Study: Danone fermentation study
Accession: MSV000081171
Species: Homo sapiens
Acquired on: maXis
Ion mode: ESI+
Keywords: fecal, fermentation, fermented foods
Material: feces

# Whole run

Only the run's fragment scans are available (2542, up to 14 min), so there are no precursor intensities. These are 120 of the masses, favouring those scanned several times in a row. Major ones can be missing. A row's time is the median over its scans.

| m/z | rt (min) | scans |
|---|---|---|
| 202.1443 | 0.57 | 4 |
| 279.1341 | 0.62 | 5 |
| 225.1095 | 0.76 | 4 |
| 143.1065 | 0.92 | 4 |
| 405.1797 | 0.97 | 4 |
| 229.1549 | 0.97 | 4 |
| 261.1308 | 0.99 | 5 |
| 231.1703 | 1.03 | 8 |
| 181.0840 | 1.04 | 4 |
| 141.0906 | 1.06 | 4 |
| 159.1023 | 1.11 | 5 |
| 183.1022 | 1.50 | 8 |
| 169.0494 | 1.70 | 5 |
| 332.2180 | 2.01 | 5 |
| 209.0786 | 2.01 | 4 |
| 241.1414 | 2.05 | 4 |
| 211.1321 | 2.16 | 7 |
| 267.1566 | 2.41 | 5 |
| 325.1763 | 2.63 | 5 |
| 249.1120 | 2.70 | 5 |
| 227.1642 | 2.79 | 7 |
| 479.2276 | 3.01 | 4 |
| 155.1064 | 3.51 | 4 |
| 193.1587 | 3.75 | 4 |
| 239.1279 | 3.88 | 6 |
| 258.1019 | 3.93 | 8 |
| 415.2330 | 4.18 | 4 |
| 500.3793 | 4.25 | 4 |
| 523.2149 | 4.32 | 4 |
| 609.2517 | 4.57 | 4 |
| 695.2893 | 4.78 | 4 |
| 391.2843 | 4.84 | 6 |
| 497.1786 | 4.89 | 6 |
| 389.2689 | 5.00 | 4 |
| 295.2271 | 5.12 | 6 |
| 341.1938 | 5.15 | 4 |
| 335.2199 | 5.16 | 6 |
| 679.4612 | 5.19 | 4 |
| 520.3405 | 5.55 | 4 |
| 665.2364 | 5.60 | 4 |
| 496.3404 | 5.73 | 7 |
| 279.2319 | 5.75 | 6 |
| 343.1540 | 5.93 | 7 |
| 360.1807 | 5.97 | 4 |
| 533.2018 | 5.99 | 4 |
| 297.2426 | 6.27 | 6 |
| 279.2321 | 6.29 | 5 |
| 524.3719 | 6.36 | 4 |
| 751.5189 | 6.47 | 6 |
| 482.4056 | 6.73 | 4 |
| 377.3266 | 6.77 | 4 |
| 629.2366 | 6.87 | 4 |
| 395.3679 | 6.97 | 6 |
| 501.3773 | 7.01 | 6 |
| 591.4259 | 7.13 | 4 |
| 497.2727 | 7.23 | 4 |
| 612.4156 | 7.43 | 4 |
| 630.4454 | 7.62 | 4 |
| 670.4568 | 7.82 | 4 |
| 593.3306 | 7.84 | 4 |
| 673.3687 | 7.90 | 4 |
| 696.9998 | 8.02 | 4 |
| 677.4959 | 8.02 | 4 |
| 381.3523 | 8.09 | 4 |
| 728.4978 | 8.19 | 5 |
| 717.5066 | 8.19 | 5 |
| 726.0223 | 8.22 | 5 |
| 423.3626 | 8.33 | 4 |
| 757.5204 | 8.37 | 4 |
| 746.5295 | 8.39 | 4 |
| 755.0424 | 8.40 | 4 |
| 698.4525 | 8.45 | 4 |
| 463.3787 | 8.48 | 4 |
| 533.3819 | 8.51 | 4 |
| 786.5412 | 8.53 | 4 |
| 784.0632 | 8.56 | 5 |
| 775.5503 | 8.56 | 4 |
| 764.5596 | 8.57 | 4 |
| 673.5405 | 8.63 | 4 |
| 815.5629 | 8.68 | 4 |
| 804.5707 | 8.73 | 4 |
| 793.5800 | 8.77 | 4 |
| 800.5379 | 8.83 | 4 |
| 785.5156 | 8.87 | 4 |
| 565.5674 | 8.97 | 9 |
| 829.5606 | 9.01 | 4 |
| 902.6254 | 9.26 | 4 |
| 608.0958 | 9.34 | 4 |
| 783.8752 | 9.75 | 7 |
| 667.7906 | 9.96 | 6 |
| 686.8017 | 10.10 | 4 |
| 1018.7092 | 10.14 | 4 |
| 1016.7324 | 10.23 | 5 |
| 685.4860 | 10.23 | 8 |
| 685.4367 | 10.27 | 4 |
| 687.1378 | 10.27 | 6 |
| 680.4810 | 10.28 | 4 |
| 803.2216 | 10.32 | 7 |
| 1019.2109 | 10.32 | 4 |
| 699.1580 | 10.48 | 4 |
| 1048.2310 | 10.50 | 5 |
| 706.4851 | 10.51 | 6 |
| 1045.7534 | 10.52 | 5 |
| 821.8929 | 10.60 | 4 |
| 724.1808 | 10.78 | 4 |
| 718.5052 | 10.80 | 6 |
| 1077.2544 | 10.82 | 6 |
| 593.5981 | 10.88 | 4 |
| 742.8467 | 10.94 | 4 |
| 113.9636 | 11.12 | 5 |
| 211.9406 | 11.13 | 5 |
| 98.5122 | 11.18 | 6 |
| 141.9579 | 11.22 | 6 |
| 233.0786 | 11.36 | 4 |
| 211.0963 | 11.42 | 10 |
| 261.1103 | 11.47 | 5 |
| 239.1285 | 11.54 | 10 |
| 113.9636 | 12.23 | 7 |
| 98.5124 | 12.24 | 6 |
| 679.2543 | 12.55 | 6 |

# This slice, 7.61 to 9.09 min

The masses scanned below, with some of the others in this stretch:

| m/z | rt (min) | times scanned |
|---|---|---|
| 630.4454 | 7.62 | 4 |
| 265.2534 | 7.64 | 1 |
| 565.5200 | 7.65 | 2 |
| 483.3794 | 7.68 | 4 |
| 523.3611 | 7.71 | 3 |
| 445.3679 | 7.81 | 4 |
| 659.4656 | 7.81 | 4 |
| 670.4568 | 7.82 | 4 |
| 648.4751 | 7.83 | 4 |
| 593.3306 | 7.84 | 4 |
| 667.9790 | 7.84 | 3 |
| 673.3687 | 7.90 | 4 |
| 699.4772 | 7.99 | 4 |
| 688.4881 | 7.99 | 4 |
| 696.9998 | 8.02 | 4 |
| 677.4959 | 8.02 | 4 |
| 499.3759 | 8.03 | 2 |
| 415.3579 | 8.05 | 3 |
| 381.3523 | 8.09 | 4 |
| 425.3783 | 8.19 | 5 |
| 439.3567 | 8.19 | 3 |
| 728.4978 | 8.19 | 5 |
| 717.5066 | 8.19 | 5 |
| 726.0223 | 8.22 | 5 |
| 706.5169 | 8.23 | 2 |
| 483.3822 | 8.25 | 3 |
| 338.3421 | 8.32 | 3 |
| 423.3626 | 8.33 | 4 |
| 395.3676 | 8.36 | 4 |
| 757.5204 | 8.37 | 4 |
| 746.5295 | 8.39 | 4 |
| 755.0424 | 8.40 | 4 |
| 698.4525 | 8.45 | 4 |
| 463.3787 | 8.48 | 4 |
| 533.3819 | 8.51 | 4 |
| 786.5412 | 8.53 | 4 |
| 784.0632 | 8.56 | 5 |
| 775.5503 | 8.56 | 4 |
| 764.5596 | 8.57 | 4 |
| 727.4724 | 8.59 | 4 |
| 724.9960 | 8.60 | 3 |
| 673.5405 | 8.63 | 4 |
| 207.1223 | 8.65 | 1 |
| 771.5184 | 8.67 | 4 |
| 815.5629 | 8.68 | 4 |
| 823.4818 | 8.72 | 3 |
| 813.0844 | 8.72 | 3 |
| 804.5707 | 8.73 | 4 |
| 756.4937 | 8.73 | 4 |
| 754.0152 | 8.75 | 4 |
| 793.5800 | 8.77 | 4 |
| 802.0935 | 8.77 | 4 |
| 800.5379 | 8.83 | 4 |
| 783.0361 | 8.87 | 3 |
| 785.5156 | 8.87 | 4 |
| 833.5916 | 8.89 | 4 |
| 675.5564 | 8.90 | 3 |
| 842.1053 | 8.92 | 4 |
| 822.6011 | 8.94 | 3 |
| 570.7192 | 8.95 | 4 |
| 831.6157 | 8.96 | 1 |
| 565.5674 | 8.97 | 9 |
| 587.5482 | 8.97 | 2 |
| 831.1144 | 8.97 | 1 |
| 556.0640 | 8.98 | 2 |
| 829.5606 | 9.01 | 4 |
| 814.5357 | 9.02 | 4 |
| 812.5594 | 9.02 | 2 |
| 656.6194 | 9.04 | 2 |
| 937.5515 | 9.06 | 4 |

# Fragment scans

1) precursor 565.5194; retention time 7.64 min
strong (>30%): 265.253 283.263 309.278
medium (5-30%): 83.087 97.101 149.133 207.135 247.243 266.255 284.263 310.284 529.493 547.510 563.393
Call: Composition C36H69O4+; not identified further. Class: Fatty Acyls.
Peaks:
  97.101 C7H13+
  265.253 C18H33O+
  283.263 C18H35O2+
  309.278 C20H37O2+
  547.510 C36H67O3+ (H2O lost)

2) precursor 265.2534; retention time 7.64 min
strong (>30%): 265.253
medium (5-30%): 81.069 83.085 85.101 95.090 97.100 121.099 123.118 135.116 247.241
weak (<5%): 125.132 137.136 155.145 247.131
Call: Composition C18H33O+; not identified further.
Peaks:
  81.069 C6H9+
  83.085 C6H11+
  85.101 C6H13+
  97.100 C7H13+
  125.132 C9H17+
  135.116 C10H15+
  247.241 C18H31+ (H2O lost)
  265.253 precursor

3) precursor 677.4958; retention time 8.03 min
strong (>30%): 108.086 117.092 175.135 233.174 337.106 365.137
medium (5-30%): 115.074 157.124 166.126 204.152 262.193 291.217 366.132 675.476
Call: Tentative composition C40H69O8+. A better scan would help confirm this.

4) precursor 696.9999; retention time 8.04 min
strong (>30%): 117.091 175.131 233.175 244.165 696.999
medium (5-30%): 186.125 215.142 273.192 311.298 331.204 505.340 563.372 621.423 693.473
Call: Fragments with one fitting formula: 117.091 C6H13O2+. Formula: undetermined. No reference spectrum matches.

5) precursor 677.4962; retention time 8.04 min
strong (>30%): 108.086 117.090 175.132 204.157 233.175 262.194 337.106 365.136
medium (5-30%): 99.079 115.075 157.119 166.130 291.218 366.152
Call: Tentative composition C40H69O8+. A better scan would help confirm this.

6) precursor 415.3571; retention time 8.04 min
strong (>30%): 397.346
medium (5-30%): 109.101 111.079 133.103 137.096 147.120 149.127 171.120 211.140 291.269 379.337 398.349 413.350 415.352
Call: Composition C28H47O2+; not identified further.
Peaks:
  109.101 C8H13+
  137.096 C9H13O+
  397.346 C28H45O+ (H2O lost)
Ranked candidates for C28H46O2 [M+H]+:
  19% C=C(CCC(C)C1CCC2C3=C(CCC21C)C1(C)CCC(O)CC1C(O)C3)C(C)C
  7% zymosterol intermediate 1a, CC(C)=CCCC(C)C1CCC2C3=C(CCC21C)C1(C)CCC(O)C(CO)C1CC3
  6% 24-methylenecholest-4-ene-3beta,6beta-diol, C=C(CCC(C)C1CCC2C3CC(O)C4=CC(O)CCC4(C)C3CCC12C)C(C)C
  68% something else

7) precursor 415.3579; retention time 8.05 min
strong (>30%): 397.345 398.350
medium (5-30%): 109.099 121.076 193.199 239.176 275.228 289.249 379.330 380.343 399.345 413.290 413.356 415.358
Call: Tentative composition C28H47O2+.
Peaks:
  397.345 C28H45O+ (H2O lost)
Ranked candidates for C28H46O2 [M+H]+:
  14% C=C(CCC(C)C1CCC2C3=C(CCC21C)C1(C)CCC(O)CC1C(O)C3)C(C)C
  10% zymosterol intermediate 1a, CC(C)=CCCC(C)C1CCC2C3=C(CCC21C)C1(C)CCC(O)C(CO)C1CC3
  76% something else

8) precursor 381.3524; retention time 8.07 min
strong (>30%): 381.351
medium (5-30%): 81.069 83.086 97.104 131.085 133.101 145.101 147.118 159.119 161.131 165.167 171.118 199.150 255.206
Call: Tentative composition C28H45+. A better scan would help confirm this.

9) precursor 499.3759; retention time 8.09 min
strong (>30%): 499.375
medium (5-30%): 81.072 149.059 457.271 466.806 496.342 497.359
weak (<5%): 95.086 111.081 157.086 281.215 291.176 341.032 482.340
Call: Tentative composition C30H52NaO4+. A better scan would help confirm this.

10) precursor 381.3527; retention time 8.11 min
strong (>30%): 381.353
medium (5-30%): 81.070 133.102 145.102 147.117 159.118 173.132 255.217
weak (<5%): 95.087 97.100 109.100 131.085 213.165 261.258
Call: Tentative composition C28H45+.

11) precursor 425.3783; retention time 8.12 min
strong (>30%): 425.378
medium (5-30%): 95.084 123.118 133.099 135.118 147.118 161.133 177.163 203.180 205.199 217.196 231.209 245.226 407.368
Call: Composition C30H49O+; not identified further.

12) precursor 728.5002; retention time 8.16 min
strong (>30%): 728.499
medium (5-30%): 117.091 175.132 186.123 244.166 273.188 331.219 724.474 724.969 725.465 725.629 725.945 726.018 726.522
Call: Fragments with one fitting formula: 117.091 C6H13O2+. Formula: undetermined. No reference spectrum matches.

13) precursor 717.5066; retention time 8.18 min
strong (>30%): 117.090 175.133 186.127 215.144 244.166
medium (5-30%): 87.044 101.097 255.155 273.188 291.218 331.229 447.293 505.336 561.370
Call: Fragments with one fitting formula: 87.044 C4H7O2+. Formula: undetermined. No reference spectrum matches.

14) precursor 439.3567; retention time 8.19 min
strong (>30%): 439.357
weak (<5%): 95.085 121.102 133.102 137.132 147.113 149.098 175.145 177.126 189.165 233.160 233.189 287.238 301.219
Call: Composition C30H47O2+; not identified further.

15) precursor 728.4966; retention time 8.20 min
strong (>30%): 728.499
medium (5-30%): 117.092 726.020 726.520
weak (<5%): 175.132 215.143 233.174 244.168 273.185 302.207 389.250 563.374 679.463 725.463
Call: Formula: undetermined. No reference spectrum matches.

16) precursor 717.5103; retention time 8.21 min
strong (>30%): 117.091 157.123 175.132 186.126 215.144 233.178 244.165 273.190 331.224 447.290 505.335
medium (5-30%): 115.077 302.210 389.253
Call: Fragments with one fitting formula: 117.091 C6H13O2+. Formula: undetermined. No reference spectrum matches.

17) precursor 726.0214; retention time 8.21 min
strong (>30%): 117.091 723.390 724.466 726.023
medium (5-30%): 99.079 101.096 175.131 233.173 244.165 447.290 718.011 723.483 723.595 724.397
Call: Fragments with one fitting formula: 117.091 C6H13O2+, 101.096 C6H13O+. Formula: undetermined. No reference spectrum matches.

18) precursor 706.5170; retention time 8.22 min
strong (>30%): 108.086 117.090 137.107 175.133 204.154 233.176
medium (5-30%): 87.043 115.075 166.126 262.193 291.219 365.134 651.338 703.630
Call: Fragments with one fitting formula: 137.107 C8H13N2+, 87.043 C4H7O2+. Formula: undetermined. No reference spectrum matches.

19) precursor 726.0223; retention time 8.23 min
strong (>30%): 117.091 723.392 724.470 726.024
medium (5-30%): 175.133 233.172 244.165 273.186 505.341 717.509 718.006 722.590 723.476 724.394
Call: Fragments with one fitting formula: 117.091 C6H13O2+. Formula: undetermined. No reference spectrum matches.

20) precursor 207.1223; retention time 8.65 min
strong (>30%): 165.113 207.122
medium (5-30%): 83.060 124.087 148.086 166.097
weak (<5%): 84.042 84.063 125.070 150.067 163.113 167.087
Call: Composition C10H15N4O+; not identified further.
Peaks:
  83.060 C4H7N2+
  124.087 C6H10N3+ (C4H5NO lost)
  148.086 C8H10N3+ (C2H5NO lost)
  165.113 C8H13N4+ (C2H2O lost)
  166.097 C8H12N3O+ (C2H3N lost)
  207.122 precursor

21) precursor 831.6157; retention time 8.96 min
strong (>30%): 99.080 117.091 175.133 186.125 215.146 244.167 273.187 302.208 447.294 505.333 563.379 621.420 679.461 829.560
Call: Fragments with one fitting formula: 117.091 C6H13O2+, 99.080 C6H11O+. Formula: undetermined. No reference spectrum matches.

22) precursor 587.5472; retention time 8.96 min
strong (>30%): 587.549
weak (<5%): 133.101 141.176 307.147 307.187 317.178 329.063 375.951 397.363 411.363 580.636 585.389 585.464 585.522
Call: Composition C36H72N2NaO2+; not identified further. This ion alone may not settle the call.

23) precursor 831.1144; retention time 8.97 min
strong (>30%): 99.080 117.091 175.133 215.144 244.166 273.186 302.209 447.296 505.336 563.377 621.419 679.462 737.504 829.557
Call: Fragments with one fitting formula: 117.091 C6H13O2+, 99.080 C6H11O+. Formula: undetermined. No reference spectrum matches.

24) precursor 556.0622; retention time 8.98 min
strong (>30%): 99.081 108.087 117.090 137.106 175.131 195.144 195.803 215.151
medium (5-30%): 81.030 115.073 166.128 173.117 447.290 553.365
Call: Fragments with one fitting formula: 173.117 C9H17O3+, 99.081 C6H11O+. Formula: undetermined. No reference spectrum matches.

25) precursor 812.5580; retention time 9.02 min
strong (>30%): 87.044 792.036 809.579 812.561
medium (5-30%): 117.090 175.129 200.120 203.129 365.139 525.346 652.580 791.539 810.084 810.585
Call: Fragments with one fitting formula: 87.044 C4H7O2+. Formula: undetermined. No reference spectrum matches.

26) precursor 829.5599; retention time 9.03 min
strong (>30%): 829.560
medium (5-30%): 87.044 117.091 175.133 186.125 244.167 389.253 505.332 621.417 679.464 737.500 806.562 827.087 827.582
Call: Fragments with one fitting formula: 117.091 C6H13O2+, 87.044 C4H7O2+. Formula: undetermined. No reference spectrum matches.

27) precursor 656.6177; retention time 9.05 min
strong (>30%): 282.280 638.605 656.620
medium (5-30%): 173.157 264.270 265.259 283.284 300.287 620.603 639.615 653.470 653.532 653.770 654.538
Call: Probably Cer 40:0;O4, C40H81NO5, as [M+H]+.

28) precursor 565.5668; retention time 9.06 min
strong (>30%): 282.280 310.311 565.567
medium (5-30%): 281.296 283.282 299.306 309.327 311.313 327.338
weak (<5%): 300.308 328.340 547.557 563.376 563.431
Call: [M+H]+ of C36H72N2O2; probably N-[2-(hexadecanoylamino)ethyl]octadecanamide, CCCCCCCCCCCCCCCCCC(=O)NCCNC(=O)CCCCCCCCCCCCCCC or a near isomer. Class: Fatty Acyls.
Peaks:
  282.280 C18H36NO+
  299.306 C18H39N2O+
  309.327 C20H41N2+
  310.311 C20H40NO+
  327.338 C20H43N2O+
  565.567 precursor

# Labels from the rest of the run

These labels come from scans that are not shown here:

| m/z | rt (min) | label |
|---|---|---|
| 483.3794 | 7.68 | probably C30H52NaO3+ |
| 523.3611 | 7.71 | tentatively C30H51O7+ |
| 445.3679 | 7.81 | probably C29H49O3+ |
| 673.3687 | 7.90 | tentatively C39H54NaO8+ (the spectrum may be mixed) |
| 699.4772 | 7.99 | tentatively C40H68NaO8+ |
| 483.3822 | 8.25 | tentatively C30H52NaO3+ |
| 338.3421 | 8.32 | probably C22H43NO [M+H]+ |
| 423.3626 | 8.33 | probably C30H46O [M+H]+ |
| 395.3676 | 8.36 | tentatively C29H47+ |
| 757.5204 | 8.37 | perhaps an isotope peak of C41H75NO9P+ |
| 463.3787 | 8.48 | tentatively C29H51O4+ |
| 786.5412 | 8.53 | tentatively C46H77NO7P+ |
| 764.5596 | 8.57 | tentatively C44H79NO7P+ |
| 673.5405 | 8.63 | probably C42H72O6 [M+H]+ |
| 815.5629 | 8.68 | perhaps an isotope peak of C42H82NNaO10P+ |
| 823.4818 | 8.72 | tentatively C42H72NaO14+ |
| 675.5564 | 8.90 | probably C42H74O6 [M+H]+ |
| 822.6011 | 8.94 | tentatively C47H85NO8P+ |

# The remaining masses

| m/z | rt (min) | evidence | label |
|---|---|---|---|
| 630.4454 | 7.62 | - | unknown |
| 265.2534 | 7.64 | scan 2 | C18H33O+ |
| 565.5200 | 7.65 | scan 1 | C36H69O4+ |
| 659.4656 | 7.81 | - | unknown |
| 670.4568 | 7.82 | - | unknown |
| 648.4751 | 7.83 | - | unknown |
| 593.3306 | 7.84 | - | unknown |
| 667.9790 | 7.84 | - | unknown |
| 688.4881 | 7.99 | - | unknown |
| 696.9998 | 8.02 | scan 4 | unknown |
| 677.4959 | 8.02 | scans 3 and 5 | tentatively C40H69O8+ |
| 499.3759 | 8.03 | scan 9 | tentatively C30H52NaO4+ |
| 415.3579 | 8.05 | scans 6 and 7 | C28H47O2+ |
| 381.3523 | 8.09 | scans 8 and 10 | tentatively C28H45+ |
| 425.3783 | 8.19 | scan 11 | probably C30H49O+ |
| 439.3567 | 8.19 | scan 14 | probably C30H47O2+ |
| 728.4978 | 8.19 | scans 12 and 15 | unknown |
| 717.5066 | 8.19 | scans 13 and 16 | unknown |
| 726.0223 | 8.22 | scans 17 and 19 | unknown |
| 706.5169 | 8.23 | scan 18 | unknown |
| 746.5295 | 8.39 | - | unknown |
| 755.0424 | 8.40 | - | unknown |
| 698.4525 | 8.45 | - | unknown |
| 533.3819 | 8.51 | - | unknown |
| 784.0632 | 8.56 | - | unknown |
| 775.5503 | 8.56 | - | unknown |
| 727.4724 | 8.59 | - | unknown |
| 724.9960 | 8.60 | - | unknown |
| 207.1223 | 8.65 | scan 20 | C10H15N4O+ |
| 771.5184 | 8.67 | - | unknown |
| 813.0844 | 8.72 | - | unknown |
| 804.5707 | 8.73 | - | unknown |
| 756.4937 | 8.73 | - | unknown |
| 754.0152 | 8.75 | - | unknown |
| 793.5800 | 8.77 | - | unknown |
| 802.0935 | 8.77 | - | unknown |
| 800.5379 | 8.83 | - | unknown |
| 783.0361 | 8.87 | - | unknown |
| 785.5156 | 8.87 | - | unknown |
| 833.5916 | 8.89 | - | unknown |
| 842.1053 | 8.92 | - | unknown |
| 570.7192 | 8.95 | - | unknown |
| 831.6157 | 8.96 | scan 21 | unknown |
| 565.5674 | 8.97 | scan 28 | likely N-[2-(hexadecanoylamino)ethyl]octadecanamide or an isomer, C36H72N2O2 [M+H]+, usually a lab contaminant |
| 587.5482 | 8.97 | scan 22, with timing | probably [M+Na]+ of the molecule that gives 565.5674 (likely N-[2-(hexadecanoylamino)ethyl]octadecanamide or an isomer), usually a lab contaminant |
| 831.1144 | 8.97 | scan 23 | unknown |
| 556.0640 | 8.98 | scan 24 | unknown |
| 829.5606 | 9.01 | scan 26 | unknown |
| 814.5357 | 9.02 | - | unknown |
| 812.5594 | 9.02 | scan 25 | unknown |
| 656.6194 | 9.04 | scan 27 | likely Cer 40:0;O4, C40H81NO5 [M+H]+ |
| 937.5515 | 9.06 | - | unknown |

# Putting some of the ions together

- At 8.97 min, 2 masses probably come from one molecule, likely N-[2-(hexadecanoylamino)ethyl]octadecanamide or an isomer (C36H72N2O2), usually a lab contaminant: 565.5674 [M+H]+ and 587.5482 [M+Na]+.